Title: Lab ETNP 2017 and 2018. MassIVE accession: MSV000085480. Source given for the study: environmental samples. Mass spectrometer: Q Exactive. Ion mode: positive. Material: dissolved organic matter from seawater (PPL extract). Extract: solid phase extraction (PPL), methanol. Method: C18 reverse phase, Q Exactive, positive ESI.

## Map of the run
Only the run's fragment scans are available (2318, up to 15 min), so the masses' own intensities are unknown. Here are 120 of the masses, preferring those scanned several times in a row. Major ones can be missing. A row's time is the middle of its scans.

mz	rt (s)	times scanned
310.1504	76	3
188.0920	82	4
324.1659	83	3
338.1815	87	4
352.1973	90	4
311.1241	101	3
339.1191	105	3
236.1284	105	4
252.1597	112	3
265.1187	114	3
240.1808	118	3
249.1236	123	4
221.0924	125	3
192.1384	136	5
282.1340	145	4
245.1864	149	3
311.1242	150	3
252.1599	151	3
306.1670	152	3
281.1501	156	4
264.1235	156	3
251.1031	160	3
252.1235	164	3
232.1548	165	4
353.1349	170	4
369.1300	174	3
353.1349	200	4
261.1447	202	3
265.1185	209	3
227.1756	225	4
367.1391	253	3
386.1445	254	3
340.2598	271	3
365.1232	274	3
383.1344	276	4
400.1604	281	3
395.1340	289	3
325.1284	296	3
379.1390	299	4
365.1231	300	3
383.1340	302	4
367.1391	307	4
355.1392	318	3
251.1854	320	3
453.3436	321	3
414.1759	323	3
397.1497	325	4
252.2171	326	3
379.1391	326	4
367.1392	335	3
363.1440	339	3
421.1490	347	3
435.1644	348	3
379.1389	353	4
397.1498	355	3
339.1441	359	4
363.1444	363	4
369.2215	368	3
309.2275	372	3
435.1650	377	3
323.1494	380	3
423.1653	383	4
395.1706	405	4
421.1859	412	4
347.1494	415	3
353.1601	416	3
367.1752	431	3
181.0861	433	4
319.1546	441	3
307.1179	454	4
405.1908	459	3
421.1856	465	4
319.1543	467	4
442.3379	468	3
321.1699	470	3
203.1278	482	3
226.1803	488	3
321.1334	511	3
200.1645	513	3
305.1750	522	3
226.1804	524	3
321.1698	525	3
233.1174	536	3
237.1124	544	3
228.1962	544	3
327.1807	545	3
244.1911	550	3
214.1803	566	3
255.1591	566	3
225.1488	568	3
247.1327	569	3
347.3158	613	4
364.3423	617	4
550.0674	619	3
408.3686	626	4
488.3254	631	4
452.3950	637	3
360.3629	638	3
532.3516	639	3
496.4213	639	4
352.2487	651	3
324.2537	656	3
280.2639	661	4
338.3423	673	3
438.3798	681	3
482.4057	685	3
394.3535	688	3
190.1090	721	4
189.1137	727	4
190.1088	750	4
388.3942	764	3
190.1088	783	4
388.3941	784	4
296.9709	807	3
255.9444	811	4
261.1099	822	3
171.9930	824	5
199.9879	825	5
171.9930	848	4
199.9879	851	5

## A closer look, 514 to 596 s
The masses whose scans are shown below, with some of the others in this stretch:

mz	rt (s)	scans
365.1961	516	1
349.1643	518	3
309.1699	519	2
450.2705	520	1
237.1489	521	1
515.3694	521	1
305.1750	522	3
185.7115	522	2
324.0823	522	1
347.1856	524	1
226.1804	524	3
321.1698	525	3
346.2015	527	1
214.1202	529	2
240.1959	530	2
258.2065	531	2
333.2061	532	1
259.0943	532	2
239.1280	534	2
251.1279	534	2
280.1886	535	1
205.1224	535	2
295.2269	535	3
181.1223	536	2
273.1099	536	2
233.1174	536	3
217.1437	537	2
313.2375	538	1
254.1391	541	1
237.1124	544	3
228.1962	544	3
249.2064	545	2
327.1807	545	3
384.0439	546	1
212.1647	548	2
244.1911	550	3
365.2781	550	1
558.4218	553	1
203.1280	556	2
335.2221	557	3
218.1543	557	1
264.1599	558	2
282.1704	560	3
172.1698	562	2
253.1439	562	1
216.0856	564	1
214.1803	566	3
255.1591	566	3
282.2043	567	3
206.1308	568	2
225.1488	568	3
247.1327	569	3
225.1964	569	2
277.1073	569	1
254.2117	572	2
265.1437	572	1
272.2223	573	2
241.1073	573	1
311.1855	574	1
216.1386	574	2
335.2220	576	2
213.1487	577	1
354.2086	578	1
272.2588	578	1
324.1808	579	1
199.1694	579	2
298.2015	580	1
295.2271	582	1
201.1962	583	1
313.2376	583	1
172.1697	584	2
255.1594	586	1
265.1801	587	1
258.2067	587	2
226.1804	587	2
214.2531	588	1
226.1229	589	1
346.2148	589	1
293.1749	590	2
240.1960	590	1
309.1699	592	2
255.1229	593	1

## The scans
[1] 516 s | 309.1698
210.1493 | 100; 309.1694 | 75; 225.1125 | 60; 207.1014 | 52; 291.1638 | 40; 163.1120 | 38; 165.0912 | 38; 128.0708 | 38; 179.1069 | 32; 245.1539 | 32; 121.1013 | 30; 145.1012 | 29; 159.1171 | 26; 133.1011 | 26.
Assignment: Tentative composition C17H25O5+. Estimated probability 0.61.
Fragment ions:
121.1013 C9H13+
133.1011 C10H13+
145.1012 C11H13+
159.1171 C12H15+
163.1120 C11H15O+
165.0912 C10H13O2+
179.1069 C11H15O2+
207.1014 C12H15O3+
225.1125 C12H17O4+ loss of C5H8O
245.1539 C16H21O2+ loss of CH2O2 + H2O
309.1694 precursor

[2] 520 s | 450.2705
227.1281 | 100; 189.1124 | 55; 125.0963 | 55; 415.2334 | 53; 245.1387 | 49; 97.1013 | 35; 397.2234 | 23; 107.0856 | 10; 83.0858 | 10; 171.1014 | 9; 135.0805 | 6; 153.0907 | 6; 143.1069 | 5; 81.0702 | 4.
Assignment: Tentative composition C21H40NO9+.
Fragment ions:
81.0702 C6H9+
83.0858 C6H11+
97.1013 C7H13+
107.0856 C8H11+
125.0963 C8H13O+
135.0805 C9H11O+
143.1069 C8H15O2+
153.0907 C9H13O2+
171.1014 C9H15O3+
189.1124 C9H17O4+
227.1281 C12H19O4+
245.1387 C12H21O5+
397.2234 C21H33O7+ loss of 2 H2O + NH3
415.2334 C21H35O8+ loss of H2O + NH3

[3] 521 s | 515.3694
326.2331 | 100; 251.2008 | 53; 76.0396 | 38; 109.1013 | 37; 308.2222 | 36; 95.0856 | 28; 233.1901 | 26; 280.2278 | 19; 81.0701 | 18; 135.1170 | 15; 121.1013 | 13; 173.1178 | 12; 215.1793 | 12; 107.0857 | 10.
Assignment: C27H51N2O7+; most likely C27H47NO7 as [M+NH4]+. No structure assigned. Estimated probability 0.87.
Fragment ions:
76.0396 C2H6NO2+
81.0701 C6H9+
95.0856 C7H11+
107.0857 C8H11+
109.1013 C8H13+
121.1013 C9H13+
135.1170 C10H15+
173.1178 C9H17O3+
215.1793 C16H23+
233.1901 C16H25O+
251.2008 C16H27O2+
280.2278 C17H30NO2+
308.2222 C18H30NO3+
326.2331 C18H32NO4+

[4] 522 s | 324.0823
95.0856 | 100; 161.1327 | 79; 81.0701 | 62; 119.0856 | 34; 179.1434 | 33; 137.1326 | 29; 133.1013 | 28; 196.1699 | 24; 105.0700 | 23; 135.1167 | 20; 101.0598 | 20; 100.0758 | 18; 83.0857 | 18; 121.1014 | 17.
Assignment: Formula candidates: C16H19ClNO2S+, score 0.87. Top candidate: [M+H]+ of C16H18ClNO2S. Under C16H19ClNO2S+: assigned ions: 161.1327 C12H17+, 137.1326 C10H17+, 135.1167 C10H15+, 133.1013 C10H13+, 121.1014 C9H13+, 119.0856 C9H11+, 105.0700 C8H9+, 101.0598 C5H9O2+, 100.0758 C5H10NO+, 95.0856 C7H11+, 83.0857 C6H11+, 81.0701 C6H9+.

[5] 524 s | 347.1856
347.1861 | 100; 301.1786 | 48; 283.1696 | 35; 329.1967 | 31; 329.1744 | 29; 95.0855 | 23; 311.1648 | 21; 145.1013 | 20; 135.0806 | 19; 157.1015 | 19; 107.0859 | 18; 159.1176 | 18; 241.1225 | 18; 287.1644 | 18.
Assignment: The ion is C20H27O5+. Estimated probability 1.00.
Fragment ions:
95.0855 C7H11+
107.0859 C8H11+
135.0806 C9H11O+
145.1013 C11H13+
157.1015 C12H13+
159.1176 C12H15+
241.1225 C16H17O2+
283.1696 C19H23O2+ loss of CH2O2 + H2O
287.1644 C18H23O3+ loss of C2H4O2
311.1648 C20H23O3+ loss of 2 H2O
329.1744 C20H25O4+ loss of H2O
347.1861 precursor

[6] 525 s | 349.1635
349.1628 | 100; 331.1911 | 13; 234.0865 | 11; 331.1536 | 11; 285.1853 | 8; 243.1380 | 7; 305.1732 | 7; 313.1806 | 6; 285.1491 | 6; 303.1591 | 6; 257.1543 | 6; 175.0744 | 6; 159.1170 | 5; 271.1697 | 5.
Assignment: Tentative composition C17H26NaO6+. Estimated probability 0.73.
Fragment ions:
159.1170 C12H15+
234.0865 C11H15NaO4+•
243.1380 C16H19O2+
257.1543 C17H21O2+
305.1732 C16H26NaO4+ loss of CO2
349.1628 precursor

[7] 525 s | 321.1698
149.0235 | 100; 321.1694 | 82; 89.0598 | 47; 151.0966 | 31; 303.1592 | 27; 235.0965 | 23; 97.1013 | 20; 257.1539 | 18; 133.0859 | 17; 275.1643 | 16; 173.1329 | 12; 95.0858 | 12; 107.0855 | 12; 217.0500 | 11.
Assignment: C18H25O5+; most likely C18H24O5 as [M+H]+. No structure assigned. This scan alone may not settle the call. Estimated probability 0.77.
Fragment ions:
95.0858 C7H11+
97.1013 C7H13+
107.0855 C8H11+
149.0235 C8H5O3+
151.0966 C6H15O4+
173.1329 C13H17+
235.0965 C13H15O4+ loss of C5H10O
257.1539 C17H21O2+ loss of CH2O2 + H2O
275.1643 C17H23O3+ loss of CH2O2
303.1592 C18H23O4+ loss of H2O
321.1694 precursor

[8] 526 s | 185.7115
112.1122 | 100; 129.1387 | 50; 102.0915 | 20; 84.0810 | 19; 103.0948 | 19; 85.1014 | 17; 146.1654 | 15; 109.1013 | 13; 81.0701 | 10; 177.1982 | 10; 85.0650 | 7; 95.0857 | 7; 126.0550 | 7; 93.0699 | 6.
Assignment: Unknown.

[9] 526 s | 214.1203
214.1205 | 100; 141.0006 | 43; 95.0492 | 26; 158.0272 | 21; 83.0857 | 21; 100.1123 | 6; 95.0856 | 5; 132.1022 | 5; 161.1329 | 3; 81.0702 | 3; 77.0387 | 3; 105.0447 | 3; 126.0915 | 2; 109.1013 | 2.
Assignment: The ion is C12H17NNaO+. Another ion of the same compound would help confirm this.

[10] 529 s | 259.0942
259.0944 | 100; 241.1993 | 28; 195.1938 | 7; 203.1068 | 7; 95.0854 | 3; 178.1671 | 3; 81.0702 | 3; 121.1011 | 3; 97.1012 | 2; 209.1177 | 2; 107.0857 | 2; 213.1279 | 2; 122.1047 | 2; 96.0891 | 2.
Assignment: C13H16NaO4+; most likely C13H16O4 as [M+Na]+. No structure assigned.

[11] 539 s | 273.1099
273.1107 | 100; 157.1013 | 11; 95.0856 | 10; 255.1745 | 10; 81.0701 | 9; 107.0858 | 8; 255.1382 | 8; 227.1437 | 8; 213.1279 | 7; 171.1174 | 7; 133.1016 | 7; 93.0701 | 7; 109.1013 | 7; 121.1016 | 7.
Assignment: C14H18NaO4+; most likely C14H18O4 as [M+Na]+. No structure assigned. This scan alone may not settle the call. Estimated probability 0.79.
Fragment ions:
81.0701 C6H9+
93.0701 C7H9+
95.0856 C7H11+
107.0858 C8H11+
109.1013 C8H13+
121.1016 C9H13+
133.1016 C10H13+
157.1013 C12H13+
171.1174 C13H15+
273.1107 precursor

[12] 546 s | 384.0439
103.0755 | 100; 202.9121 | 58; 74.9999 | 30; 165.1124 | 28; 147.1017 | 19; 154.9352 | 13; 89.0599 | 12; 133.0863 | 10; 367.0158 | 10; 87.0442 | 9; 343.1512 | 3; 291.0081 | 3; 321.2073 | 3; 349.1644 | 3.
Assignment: Low-mass fragments fit 165.1124 C7H17O4+, 147.1017 C7H15O3+, 133.0863 C6H13O3+, 103.0755 C5H11O2+, 89.0599 C4H9O2+, 87.0442 C4H7O2+.

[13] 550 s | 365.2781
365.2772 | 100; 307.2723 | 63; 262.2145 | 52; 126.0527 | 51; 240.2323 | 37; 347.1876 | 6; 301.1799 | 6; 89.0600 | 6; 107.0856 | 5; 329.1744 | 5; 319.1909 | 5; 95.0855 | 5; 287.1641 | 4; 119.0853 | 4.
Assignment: Likely Lauramidopropyl betaine, CCCCCCCCCCCC(=O)NCCC[N+](C)(C)CC(=O)[O-] or a close isomer (C19H38N2O3, [M+Na]+). Estimated probability 0.89.
Fragment ions:
95.0855 C7H11+
107.0856 C8H11+
119.0853 C9H11+
126.0527 C4H9NNaO2+
240.2323 C15H30NO+
262.2145 C15H29NNaO+
307.2723 C17H36N2NaO+ loss of C2H2O2
365.2772 precursor

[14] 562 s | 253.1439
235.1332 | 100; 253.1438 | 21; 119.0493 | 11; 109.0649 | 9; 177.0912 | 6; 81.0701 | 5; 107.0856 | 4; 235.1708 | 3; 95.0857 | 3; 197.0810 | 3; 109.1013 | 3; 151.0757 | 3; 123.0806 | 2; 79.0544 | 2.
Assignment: C14H21O4+; most likely C14H20O4 as [M+H]+. No structure assigned. Estimated probability 0.92.
Fragment ions:
81.0701 C6H9+
109.0649 C7H9O+
119.0493 C8H7O+
177.0912 C11H13O2+ loss of C3H8O2
235.1332 C14H19O3+ loss of H2O
253.1438 precursor

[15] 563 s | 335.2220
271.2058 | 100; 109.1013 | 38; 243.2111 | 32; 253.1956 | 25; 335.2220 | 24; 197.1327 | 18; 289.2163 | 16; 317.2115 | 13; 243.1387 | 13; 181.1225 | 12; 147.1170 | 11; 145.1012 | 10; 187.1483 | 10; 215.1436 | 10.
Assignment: C20H31O4+; most likely C20H30O4 as [M+H]+. No structure assigned. Estimated probability 0.82.
Fragment ions:
109.1013 C8H13+
145.1012 C11H13+
147.1170 C11H15+
181.1225 C11H17O2+
187.1483 C14H19+
215.1436 C15H19O+
243.2111 C18H27+ loss of C2H4O4
253.1956 C19H25+
271.2058 C19H27O+ loss of CH2O2 + H2O
289.2163 C19H29O2+ loss of CH2O2
317.2115 C20H29O3+ loss of H2O
335.2220 precursor
Chance of each structure for C20H30O4 [M+H]+:
C=CC1(C)CC(O)C2(CCC3C(C)(C(=O)O)CCCC3(C)C2=O)C1, p=0.07
CC(C)C1(O)C=C2C(=O)CC3C(C)(C(=O)O)CCCC3(C)C2CC1, p=0.03
something else, p=0.90

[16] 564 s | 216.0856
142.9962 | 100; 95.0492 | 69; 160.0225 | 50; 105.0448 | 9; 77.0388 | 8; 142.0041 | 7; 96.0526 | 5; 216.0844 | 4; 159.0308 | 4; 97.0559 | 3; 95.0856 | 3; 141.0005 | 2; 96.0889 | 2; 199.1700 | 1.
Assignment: Losses from the precursor: C4H8 to 160.0225. Low-mass fragments fit 105.0448 C6H5N2+, 95.0492 C6H7O+, 77.0388 C6H5+.

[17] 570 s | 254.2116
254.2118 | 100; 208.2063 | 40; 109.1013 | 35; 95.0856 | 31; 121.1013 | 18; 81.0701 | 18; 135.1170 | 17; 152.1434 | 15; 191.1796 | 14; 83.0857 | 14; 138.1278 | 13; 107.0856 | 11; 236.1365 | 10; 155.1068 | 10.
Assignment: The ion is C15H28NO2+. Estimated probability 0.99.
Fragment ions:
81.0701 C6H9+
83.0857 C6H11+
95.0856 C7H11+
107.0856 C8H11+
109.1013 C8H13+
121.1013 C9H13+
135.1170 C10H15+
138.1278 C9H16N+
152.1434 C10H18N+
155.1068 C9H15O2+ loss of C6H13N
191.1796 C14H23+ loss of CH5NO2
208.2063 C14H26N+ loss of CH2O2
254.2118 precursor

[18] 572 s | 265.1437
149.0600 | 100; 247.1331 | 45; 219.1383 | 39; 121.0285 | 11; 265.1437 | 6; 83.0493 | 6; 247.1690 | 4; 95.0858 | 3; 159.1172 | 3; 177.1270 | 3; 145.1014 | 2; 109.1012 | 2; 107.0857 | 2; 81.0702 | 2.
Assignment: The ion is C15H21O4+. Estimated probability 1.00. Likely class: Organooxygen compounds.
Fragment ions:
83.0493 C5H7O+
121.0285 C7H5O2+
149.0600 C9H9O2+
219.1383 C14H19O2+ loss of CH2O2
247.1331 C15H19O3+ loss of H2O
265.1437 precursor

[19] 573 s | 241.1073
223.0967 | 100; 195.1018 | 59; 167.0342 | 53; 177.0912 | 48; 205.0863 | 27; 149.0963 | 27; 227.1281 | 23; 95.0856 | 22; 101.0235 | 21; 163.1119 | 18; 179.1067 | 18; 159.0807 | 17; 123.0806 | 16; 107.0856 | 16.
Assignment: C12H17O5+; most likely C12H16O5 as [M+H]+. No structure assigned. Estimated probability 0.89.
Fragment ions:
95.0856 C7H11+
101.0235 C4H5O3+
107.0856 C8H11+
123.0806 C8H11O+
149.0963 C10H13O+ loss of C2H4O4
159.0807 C11H11O+
163.1119 C11H15O+ loss of CH2O4
167.0342 C8H7O4+ loss of C4H10O
177.0912 C11H13O2+ loss of CH2O2 + H2O
179.1067 C11H15O2+ loss of CH2O3
195.1018 C11H15O3+ loss of CH2O2
205.0863 C12H13O3+ loss of 2 H2O
223.0967 C12H15O4+ loss of H2O

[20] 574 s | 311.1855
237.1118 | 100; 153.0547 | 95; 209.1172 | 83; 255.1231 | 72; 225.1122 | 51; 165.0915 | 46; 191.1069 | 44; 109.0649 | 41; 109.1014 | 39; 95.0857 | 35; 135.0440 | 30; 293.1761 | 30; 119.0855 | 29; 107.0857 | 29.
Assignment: The ion is C17H27O5+. Estimated probability 0.97.
Fragment ions:
95.0857 C7H11+
107.0857 C8H11+
109.0649 C7H9O+
109.1014 C8H13+
119.0855 C9H11+
135.0440 C8H7O2+
153.0547 C8H9O3+
165.0915 C10H13O2+
191.1069 C12H15O2+
209.1172 C12H17O3+
225.1122 C12H17O4+ loss of C5H10O
237.1118 C13H17O4+ loss of C4H10O
255.1231 C13H19O5+ loss of C4H8
293.1761 C17H25O4+ loss of H2O

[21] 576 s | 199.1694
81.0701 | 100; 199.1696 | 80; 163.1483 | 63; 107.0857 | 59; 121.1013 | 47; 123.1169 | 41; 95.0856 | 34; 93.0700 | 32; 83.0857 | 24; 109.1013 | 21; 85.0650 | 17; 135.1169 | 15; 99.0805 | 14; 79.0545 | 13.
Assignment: The ion is C12H23O2+. Estimated probability 1.00.
Fragment ions:
79.0545 C6H7+
81.0701 C6H9+
83.0857 C6H11+
85.0650 C5H9O+
93.0700 C7H9+
95.0856 C7H11+
99.0805 C6H11O+
107.0857 C8H11+
109.1013 C8H13+ loss of C4H10O2
121.1013 C9H13+
123.1169 C9H15+ loss of C3H8O2
135.1169 C10H15+
163.1483 C12H19+ loss of 2 H2O
199.1696 precursor

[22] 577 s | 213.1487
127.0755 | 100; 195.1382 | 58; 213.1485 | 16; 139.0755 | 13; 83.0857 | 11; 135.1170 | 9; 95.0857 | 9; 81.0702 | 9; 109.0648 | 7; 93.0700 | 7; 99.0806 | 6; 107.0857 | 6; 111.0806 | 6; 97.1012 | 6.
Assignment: C12H21O3+; most likely C12H20O3 as [M+H]+. No structure assigned. Estimated probability 0.94.
Fragment ions:
81.0702 C6H9+
83.0857 C6H11+
93.0700 C7H9+
95.0857 C7H11+
97.1012 C7H13+
99.0806 C6H11O+
107.0857 C8H11+
109.0648 C7H9O+
111.0806 C7H11O+
127.0755 C7H11O2+ loss of C5H10O
135.1170 C10H15+ loss of C2H6O3
139.0755 C8H11O2+ loss of C4H10O
195.1382 C12H19O2+ loss of H2O
213.1485 precursor

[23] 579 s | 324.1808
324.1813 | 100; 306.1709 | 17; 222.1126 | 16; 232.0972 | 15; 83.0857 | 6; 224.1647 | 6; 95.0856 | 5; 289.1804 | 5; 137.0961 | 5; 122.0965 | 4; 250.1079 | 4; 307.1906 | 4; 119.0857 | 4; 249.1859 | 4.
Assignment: The ion is C17H26NO5+. Estimated probability 0.98.
Fragment ions:
83.0857 C6H11+
95.0856 C7H11+
119.0857 C9H11+
122.0965 C8H12N+
137.0961 C9H13O+
222.1126 C12H16NO3+
224.1647 C13H22NO2+
249.1859 C16H25O2+ loss of CHNO3
250.1079 C13H16NO4+ loss of C4H10O
306.1709 C17H24NO4+ loss of H2O
324.1813 precursor

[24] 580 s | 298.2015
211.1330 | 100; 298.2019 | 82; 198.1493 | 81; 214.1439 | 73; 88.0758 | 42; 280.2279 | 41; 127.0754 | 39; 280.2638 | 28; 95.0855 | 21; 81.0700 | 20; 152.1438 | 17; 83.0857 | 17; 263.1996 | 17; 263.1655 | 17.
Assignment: The ion is C16H28NO4+. Estimated probability 0.99.
Fragment ions:
81.0700 C6H9+
83.0857 C6H11+
95.0855 C7H11+
127.0754 C7H11O2+
152.1438 C10H18N+
198.1493 C11H20NO2+
211.1330 C12H19O3+ loss of C4H9NO
214.1439 C11H20NO3+ loss of C5H8O
263.1655 C16H23O3+ loss of H2O + NH3
298.2019 precursor

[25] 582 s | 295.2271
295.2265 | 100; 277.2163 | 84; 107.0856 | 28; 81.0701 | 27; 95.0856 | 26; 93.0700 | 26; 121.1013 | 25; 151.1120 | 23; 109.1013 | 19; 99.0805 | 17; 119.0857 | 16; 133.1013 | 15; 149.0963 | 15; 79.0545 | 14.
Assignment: The ion is C18H31O3+. Estimated probability 1.00.
Fragment ions:
79.0545 C6H7+
81.0701 C6H9+
93.0700 C7H9+
95.0856 C7H11+
99.0805 C6H11O+
107.0856 C8H11+
109.1013 C8H13+
119.0857 C9H11+
121.1013 C9H13+
133.1013 C10H13+
149.0963 C10H13O+
151.1120 C10H15O+
277.2163 C18H29O2+ loss of H2O
295.2265 precursor

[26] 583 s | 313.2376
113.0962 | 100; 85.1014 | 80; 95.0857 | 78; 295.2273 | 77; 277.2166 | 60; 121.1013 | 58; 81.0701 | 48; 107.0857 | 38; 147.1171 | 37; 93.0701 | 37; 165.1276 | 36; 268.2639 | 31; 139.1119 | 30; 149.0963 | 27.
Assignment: The ion is C18H33O4+. Estimated probability 0.99.
Fragment ions:
81.0701 C6H9+
85.1014 C6H13+
93.0701 C7H9+
95.0857 C7H11+
107.0857 C8H11+
113.0962 C7H13O+
121.1013 C9H13+
139.1119 C9H15O+
147.1171 C11H15+
149.0963 C10H13O+
165.1276 C11H17O+
277.2166 C18H29O2+ loss of 2 H2O
295.2273 C18H31O3+ loss of H2O

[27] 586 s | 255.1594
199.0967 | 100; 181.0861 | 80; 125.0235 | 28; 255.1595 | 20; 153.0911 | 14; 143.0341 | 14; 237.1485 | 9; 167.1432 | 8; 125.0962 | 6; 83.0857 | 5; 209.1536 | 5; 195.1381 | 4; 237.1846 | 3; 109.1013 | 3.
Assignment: The ion is C14H23O4+. Estimated probability 0.99.
Fragment ions:
83.0857 C6H11+
125.0235 C6H5O3+
125.0962 C8H13O+
143.0341 C6H7O4+
153.0911 C9H13O2+
167.1432 C11H19O+ loss of C3H4O3
181.0861 C10H13O3+ loss of C4H10O
195.1381 C12H19O2+ loss of C2H4O2
199.0967 C10H15O4+ loss of C4H8
209.1536 C13H21O2+ loss of CH2O2
237.1485 C14H21O3+ loss of H2O
255.1595 precursor

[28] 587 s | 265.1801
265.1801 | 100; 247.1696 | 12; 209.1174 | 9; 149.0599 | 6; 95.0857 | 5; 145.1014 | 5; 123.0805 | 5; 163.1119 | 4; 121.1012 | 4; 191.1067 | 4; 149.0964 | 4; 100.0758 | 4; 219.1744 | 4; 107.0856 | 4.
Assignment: The ion is C16H25O3+. Estimated probability 0.99.
Fragment ions:
95.0857 C7H11+
107.0856 C8H11+
121.1012 C9H13+
123.0805 C8H11O+
145.1014 C11H13+
149.0599 C9H9O2+
149.0964 C10H13O+
163.1119 C11H15O+
191.1067 C12H15O2+ loss of C4H10O
209.1174 C12H17O3+ loss of C4H8
219.1744 C15H23O+ loss of CH2O2
247.1696 C16H23O2+ loss of H2O
265.1801 precursor
Chance of each structure for C16H24O3 [M+H]+:
CC1(C)CC(=O)CC2(C)C1CCC1(C)OC(=O)CC12, p=0.07
dinor-OPDA, CCC=CCC1C(=O)C=CC1CCCCCC(=O)O, p=0.05
CC1(C)CCC(=O)C2(C)C1CCC1(C)OC(=O)CC12, p=0.03
something else, p=0.85

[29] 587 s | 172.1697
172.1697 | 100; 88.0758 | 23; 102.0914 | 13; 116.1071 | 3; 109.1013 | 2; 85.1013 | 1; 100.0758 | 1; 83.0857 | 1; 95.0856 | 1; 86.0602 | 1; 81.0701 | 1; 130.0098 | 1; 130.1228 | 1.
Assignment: C10H22NO+; most likely C10H21NO as [M+H]+. No structure assigned. Estimated probability 1.00.
Fragment ions:
83.0857 C6H11+ loss of C4H11NO
85.1013 C6H13+ loss of C4H9NO
88.0758 C4H10NO+ loss of C6H12
95.0856 C7H11+
100.0758 C5H10NO+ loss of C5H12
102.0914 C5H12NO+ loss of C5H10
109.1013 C8H13+
116.1071 C6H14NO+ loss of C4H8
172.1697 precursor
Chance of each structure for C10H21NO [M+H]+:
Decanamide, CCCCCCCCCC(N)=O, p=0.20
something else, p=0.80

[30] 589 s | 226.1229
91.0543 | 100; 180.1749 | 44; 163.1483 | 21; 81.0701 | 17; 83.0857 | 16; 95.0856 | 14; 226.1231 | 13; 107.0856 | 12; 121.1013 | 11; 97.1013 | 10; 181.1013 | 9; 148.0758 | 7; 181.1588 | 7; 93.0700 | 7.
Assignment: The ion is C15H16NO+. Estimated probability 0.91.
Fragment ions:
81.0701 C6H9+
83.0857 C6H11+
91.0543 C7H7+
93.0700 C7H9+
95.0856 C7H11+
107.0856 C8H11+
121.1013 C9H13+
148.0758 C9H10NO+ loss of C6H6
181.1013 C14H13+ loss of CH3NO
226.1231 precursor

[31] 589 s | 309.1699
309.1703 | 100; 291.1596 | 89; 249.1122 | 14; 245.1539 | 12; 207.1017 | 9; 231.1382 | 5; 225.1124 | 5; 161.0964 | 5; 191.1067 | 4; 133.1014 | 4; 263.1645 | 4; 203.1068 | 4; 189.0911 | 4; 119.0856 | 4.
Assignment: C17H25O5+; most likely C17H24O5 as [M+H]+. No structure assigned. Estimated probability 0.98.
Fragment ions:
133.1014 C10H13+
161.0964 C11H13O+
191.1067 C12H15O2+
203.1068 C13H15O2+
207.1017 C12H15O3+
225.1124 C12H17O4+ loss of C5H8O
231.1382 C15H19O2+ loss of C2H6O3
245.1539 C16H21O2+ loss of CH2O2 + H2O
249.1122 C14H17O4+ loss of C3H8O
263.1645 C16H23O3+ loss of CH2O2
291.1596 C17H23O4+ loss of H2O
309.1703 precursor

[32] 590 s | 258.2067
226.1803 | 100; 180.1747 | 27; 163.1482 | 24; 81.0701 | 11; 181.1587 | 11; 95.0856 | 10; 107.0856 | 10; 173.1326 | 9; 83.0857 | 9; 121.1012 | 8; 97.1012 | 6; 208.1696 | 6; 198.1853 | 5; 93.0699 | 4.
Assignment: C14H28NO3+; most likely C14H27NO3 as [M+H]+. No structure assigned. Estimated probability 0.99.
Fragment ions:
81.0701 C6H9+
83.0857 C6H11+
93.0699 C7H9+
95.0856 C7H11+
97.1012 C7H13+
107.0856 C8H11+
121.1012 C9H13+
163.1482 C12H19+
173.1326 C13H17+
180.1747 C12H22N+ loss of C2H6O3
181.1587 C12H21O+ loss of C2H7NO2
198.1853 C12H24NO+ loss of C2H4O2
208.1696 C13H22NO+
226.1803 C13H24NO2+ loss of CH4O
Chance of each structure for C14H27NO3 [M+H]+:
COC(=O)CCCCCCCCCCCC(N)=O (in silico), p=0.09
14-amino-14-oxotetradecanoic acid, NC(=O)CCCCCCCCCCCCC(=O)O (in silico), p=0.03
something else, p=0.88

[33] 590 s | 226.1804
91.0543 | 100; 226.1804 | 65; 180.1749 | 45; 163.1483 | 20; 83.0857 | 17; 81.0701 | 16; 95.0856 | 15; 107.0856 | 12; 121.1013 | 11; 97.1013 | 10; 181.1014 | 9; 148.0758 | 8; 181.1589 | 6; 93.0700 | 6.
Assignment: The ion is C13H24NO2+. Estimated probability 1.00.
Fragment ions:
81.0701 C6H9+
83.0857 C6H11+
91.0543 C7H7+
93.0700 C7H9+
95.0856 C7H11+
97.1013 C7H13+
107.0856 C8H11+
121.1013 C9H13+
163.1483 C12H19+ loss of CH5NO2
180.1749 C12H22N+ loss of CH2O2
181.1589 C12H21O+ loss of CH3NO
226.1804 precursor

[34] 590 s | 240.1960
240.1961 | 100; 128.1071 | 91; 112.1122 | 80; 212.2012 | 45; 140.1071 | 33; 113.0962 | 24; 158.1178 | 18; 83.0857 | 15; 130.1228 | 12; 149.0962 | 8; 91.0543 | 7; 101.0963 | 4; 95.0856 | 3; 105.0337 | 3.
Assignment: The ion is C14H26NO2+. Estimated probability 0.95.
Fragment ions:
83.0857 C6H11+
91.0543 C7H7+
101.0963 C6H13O+
112.1122 C7H14N+
113.0962 C7H13O+
128.1071 C7H14NO+
130.1228 C7H16NO+
140.1071 C8H14NO+
158.1178 C8H16NO2+ loss of C6H10
212.2012 C13H26NO+ loss of CO
240.1961 precursor

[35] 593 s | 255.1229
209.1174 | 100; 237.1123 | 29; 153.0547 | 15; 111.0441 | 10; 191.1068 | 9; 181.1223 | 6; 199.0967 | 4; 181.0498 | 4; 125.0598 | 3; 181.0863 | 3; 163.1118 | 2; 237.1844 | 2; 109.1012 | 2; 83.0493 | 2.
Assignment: C13H19O5+; most likely C13H18O5 as [M+H]+. No structure assigned. Estimated probability 0.95.
Fragment ions:
111.0441 C6H7O2+
153.0547 C8H9O3+
181.1223 C11H17O2+ loss of C2H2O3
191.1068 C12H15O2+ loss of CH2O2 + H2O
199.0967 C10H15O4+ loss of C3H4O
209.1174 C12H17O3+ loss of CH2O2
237.1123 C13H17O4+ loss of H2O
Chance of each structure for C13H18O5 [M+H]+:
CC(=O)C(CC(=O)O)C1=C(O)CC(C)(C)CC1=O, p=0.26
CC1(C)CC(=O)C(=C(O)CCCC(=O)O)C(=O)C1, p=0.22
CC1(C)CC2(C)CC(=O)C1C(C(=O)O)C2C(=O)O, p=0.09
something else, p=0.43

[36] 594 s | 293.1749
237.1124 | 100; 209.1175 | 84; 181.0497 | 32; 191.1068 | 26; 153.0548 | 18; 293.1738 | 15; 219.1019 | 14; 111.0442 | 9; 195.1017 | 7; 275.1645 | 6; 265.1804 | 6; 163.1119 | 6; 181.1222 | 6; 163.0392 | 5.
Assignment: C17H25O4+; most likely C17H24O4 as [M+H]+. No structure assigned. Estimated probability 0.82.
Fragment ions:
111.0442 C6H7O2+
153.0548 C8H9O3+
163.0392 C9H7O3+
163.1119 C11H15O+
181.0497 C9H9O4+
181.1222 C11H17O2+
191.1068 C12H15O2+
195.1017 C11H15O3+ loss of C6H10O
209.1175 C12H17O3+ loss of C5H8O
219.1019 C13H15O3+ loss of C4H10O
237.1124 C13H17O4+ loss of C4H8
265.1804 C16H25O3+ loss of CO
275.1645 C17H23O3+ loss of H2O
293.1738 precursor

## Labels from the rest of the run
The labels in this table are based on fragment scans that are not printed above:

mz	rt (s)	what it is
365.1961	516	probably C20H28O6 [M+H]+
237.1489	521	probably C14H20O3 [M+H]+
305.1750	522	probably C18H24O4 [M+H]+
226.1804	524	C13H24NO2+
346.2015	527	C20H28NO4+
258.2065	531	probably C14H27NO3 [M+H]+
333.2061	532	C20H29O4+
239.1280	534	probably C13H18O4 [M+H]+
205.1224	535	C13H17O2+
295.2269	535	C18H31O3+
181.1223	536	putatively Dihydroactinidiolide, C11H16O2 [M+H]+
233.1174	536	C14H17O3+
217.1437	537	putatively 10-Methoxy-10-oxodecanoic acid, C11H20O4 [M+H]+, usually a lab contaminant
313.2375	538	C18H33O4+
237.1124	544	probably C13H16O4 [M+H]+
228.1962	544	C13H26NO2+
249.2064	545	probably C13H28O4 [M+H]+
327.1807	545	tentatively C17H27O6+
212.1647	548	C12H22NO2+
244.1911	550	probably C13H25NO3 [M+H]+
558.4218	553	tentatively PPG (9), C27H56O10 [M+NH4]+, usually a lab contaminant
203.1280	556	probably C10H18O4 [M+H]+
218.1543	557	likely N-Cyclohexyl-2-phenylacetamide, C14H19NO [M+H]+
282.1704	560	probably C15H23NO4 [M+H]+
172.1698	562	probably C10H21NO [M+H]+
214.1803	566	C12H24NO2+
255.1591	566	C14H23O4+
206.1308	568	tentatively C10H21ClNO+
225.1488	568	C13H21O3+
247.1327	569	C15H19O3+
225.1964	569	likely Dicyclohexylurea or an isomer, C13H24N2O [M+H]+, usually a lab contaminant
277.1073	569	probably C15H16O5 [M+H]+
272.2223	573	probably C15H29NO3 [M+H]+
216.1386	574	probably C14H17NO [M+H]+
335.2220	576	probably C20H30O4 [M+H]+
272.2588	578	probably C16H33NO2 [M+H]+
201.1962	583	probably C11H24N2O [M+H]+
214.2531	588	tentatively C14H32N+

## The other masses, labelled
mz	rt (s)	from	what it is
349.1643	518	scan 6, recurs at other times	tentatively C17H26NaO6+ (perhaps background, or a peak's tail)
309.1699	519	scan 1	tentatively C17H25O5+
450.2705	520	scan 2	tentatively C21H40NO9+
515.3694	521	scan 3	probably C27H47NO7 [M+NH4]+
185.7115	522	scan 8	unlabelled
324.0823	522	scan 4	unlabelled
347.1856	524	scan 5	C20H27O5+
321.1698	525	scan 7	probably C18H24O5 [M+H]+
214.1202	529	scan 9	probably C12H17NNaO+
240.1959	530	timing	probably [M+H-H2O]+ of the molecule that gives 258.2065 (C14H27NO3)
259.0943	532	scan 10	probably C13H16O4 [M+Na]+
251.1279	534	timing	probably [M+H]+ of the molecule that gives 273.1099 (C14H18O4)
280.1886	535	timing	probably [M+Na]+ of the molecule that gives 258.2065 (C14H27NO3)
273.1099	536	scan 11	probably C14H18O4 [M+Na]+
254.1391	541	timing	probably [M+NH4]+ of the molecule that gives 237.1124 (C13H16O4)
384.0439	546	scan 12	unlabelled
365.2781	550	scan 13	likely Lauramidopropyl betaine or an isomer, C19H38N2O3 [M+Na]+, usually a lab contaminant
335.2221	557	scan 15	probably C20H30O4 [M+H]+
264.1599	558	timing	probably [M+H-H2O]+ of the molecule that gives 282.1704 (C15H23NO4)
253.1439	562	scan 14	probably C14H20O4 [M+H]+
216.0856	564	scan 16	unlabelled
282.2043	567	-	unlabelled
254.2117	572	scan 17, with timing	probably [M+H-H2O]+ of the molecule that gives 272.2223 (C15H29NO3)
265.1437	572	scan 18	C15H21O4+
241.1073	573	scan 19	probably C12H16O5 [M+H]+
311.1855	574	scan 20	C17H27O5+
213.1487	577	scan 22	probably C12H20O3 [M+H]+
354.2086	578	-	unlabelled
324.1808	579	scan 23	C17H26NO5+
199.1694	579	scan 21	C12H23O2+
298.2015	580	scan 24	C16H28NO4+
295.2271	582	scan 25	C18H31O3+
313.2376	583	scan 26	C18H33O4+
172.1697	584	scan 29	probably C10H21NO [M+H]+
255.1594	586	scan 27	C14H23O4+
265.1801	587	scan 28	C16H25O3+
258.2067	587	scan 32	probably C14H27NO3 [M+H]+
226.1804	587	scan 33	C13H24NO2+
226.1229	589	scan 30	C15H16NO+
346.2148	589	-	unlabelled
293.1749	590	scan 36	probably C17H24O4 [M+H]+
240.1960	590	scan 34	C14H26NO2+
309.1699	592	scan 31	probably C17H24O5 [M+H]+
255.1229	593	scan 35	probably C13H18O5 [M+H]+

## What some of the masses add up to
- At 531 s, 3 masses probably come from one molecule, C14H27NO3: 258.2065 [M+H]+, 280.1886 [M+Na]+ and 240.1959 [M+H-H2O]+.
- At 536 s, 2 masses probably come from one molecule, C14H18O4: 273.1099 [M+Na]+ and 251.1279 [M+H]+.
- At 544 s, 2 masses probably come from one molecule, C13H16O4: 237.1124 [M+H]+ and 254.1391 [M+NH4]+.
- At 560 s, 2 masses probably come from one molecule, C15H23NO4: 282.1704 [M+H]+ and 264.1599 [M+H-H2O]+.
- At 573 s, 2 masses probably come from one molecule, C15H29NO3: 272.2223 [M+H]+ and 254.2117 [M+H-H2O]+.